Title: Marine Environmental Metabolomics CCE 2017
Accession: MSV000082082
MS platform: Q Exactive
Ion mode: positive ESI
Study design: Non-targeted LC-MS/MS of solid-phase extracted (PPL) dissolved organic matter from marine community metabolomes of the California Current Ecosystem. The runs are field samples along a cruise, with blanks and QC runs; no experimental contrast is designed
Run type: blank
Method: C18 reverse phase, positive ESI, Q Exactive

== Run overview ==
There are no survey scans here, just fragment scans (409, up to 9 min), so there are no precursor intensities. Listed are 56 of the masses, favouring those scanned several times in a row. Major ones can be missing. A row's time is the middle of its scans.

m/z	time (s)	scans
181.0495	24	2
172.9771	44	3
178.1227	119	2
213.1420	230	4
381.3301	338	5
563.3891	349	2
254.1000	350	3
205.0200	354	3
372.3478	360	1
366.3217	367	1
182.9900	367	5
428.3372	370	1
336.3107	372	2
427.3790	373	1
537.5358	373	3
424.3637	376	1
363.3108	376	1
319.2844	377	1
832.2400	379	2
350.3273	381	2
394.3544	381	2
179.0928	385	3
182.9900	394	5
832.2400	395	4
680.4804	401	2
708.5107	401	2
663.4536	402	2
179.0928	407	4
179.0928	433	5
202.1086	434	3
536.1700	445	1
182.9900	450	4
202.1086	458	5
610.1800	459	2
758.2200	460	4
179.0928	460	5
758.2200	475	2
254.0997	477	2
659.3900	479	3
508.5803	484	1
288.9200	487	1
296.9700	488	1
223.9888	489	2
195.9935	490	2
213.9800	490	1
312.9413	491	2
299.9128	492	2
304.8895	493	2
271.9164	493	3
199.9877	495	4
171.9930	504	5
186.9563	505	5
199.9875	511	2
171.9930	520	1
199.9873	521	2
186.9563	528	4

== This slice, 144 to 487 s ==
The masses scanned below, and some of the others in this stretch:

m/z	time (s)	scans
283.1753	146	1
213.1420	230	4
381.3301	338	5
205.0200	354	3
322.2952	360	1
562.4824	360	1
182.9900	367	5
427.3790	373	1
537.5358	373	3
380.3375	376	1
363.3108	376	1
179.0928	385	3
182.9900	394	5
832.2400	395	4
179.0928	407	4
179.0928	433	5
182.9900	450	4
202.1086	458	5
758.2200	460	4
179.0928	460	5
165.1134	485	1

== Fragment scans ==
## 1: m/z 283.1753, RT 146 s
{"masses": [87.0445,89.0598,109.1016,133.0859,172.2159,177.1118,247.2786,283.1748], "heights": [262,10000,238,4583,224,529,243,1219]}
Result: The ion is C12H27O7+. (p = 1.00). Likely class: Organooxygen compounds.
Annotated peaks:
  283.1748: precursor
  177.1118: C8H17O4+
  133.0859: C6H13O3+
  89.0598: C4H9O2+

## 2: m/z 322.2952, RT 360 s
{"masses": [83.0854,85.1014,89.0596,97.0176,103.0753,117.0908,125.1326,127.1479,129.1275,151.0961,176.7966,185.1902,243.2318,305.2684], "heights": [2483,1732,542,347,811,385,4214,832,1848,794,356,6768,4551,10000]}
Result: Likely formula C17H36O4 ([M+NH4]+, ion C17H40NO4+). (p = 0.94).
Annotated peaks:
  305.2684: C17H37O4+
  243.2318: C15H31O2+
  151.0961: C6H15O4+
  129.1275: C8H17O+
  127.1479: C9H19+
  125.1326: C9H17+
  103.0753: C5H11O2+
  85.1014: C6H13+
  83.0854: C6H11+

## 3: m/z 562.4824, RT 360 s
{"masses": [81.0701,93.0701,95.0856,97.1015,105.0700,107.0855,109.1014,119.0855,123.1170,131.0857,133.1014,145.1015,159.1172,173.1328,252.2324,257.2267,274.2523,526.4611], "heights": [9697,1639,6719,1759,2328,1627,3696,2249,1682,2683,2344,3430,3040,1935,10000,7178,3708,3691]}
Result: The ion is C35H64NO4+. (p = 0.96).
Annotated peaks:
  526.4611: C35H60NO2+
  274.2523: C19H32N+
  257.2267: C19H29+
  252.2324: C16H30NO+
  173.1328: C13H17+
  159.1172: C12H15+
  145.1015: C11H13+
  133.1014: C10H13+
  131.0857: C10H11+
  123.1170: C9H15+
  119.0855: C9H11+
  109.1014: C8H13+
  107.0855: C8H11+
  105.0700: C8H9+
  97.1015: C7H13+
  95.0856: C7H11+
  93.0701: C7H9+
  81.0701: C6H9+

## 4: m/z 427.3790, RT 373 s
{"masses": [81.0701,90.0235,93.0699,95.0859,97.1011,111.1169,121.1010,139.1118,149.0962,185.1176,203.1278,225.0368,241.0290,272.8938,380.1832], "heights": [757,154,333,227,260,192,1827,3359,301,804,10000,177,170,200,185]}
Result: Likely formula C26H50O4 ([M+H]+, ion C26H51O4+). (p = 0.99). Likely class: Fatty Acyls.
Annotated peaks:
  203.1278: C10H19O4+
  185.1176: C10H17O3+
  139.1118: C9H15O+
  121.1010: C9H13+
  81.0701: C6H9+
Ranked candidates for C26H50O4 [M+H]+:
  bis (2ethylhexyl) sebacate, CCCCC(CC)COC(=O)CCCCCCCCC(=O)OCC(CC)CCCC (23%)
  Dioctyl sebacate, CCCCCCCCOC(=O)CCCCCCCCC(=O)OCCCCCCCC (9%)
  10-O-(2-ethylhexyl) 1-O-octyl decanedioate, CCCCCCCCOC(=O)CCCCCCCCC(=O)OCC(CC)CCCC (5%)
  bis(6-methylheptyl) decanedioate, CC(C)CCCCCOC(=O)CCCCCCCCC(=O)OCCCCCC(C)C (4%)
  other (59%)

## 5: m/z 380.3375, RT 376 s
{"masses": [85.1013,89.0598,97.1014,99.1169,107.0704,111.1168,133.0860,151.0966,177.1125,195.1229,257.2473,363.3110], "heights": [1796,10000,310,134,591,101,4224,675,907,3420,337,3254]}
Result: [M+NH4]+ of C20H42O5; probably 3,6,9,12-Tetraoxatetracosan-1-ol, CCCCCCCCCCCCOCCOCCOCCOCCO or a near isomer. (p = 0.83).
Annotated peaks:
  363.3110: C20H43O5+
  195.1229: C8H19O5+
  151.0966: C6H15O4+
  107.0704: C4H11O3+
  85.1013: C6H13+

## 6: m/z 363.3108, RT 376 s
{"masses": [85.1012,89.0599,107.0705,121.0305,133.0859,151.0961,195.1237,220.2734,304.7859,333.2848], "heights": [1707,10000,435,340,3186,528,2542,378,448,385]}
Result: Appears at about the same time as scan 5, and the two masses fit one molecule, C20H42O5, as [M+NH4]+ there and [M+H]+ here. That would make the ion C20H43O5+.
Annotated peaks:
  195.1237: C8H19O5+
  151.0961: C6H15O4+
  107.0705: C4H11O3+
  85.1012: C6H13+

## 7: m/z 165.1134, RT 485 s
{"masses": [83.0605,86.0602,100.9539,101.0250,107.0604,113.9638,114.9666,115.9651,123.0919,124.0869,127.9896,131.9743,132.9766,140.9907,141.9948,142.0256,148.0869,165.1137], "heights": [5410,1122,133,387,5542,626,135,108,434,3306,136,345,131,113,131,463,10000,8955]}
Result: The ion is C8H13N4+. (p = 1.00).
Annotated peaks:
  165.1137: precursor
  148.0869: C8H10N3+
  124.0869: C6H10N3+
  123.0919: C7H11N2+
  107.0604: C6H7N2+
  83.0605: C4H7N2+

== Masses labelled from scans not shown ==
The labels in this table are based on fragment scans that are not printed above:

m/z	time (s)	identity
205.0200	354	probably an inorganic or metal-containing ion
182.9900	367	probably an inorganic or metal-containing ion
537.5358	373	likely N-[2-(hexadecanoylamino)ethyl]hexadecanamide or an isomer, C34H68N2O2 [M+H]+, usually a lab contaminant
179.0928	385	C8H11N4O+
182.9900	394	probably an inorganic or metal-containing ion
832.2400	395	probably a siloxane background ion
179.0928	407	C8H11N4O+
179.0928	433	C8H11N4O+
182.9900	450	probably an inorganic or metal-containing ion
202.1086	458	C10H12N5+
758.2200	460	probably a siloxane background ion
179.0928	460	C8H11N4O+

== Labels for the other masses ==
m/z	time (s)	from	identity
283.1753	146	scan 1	C12H27O7+
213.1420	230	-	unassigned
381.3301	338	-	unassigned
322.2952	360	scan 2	probably C17H36O4 [M+NH4]+
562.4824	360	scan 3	C35H64NO4+
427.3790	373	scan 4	probably C26H50O4 [M+H]+
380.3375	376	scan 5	likely 3,6,9,12-Tetraoxatetracosan-1-ol or an isomer, C20H42O5 [M+NH4]+, usually a lab contaminant
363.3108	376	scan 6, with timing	probably [M+H]+ of the molecule that gives 380.3375 (likely 3,6,9,12-Tetraoxatetracosan-1-ol or an isomer), usually a lab contaminant
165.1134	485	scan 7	C8H13N4+

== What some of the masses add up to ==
- At 376 s, 2 masses probably come from one molecule, likely 3,6,9,12-Tetraoxatetracosan-1-ol or an isomer (C20H42O5), usually a lab contaminant: 380.3375 [M+NH4]+ and 363.3108 [M+H]+.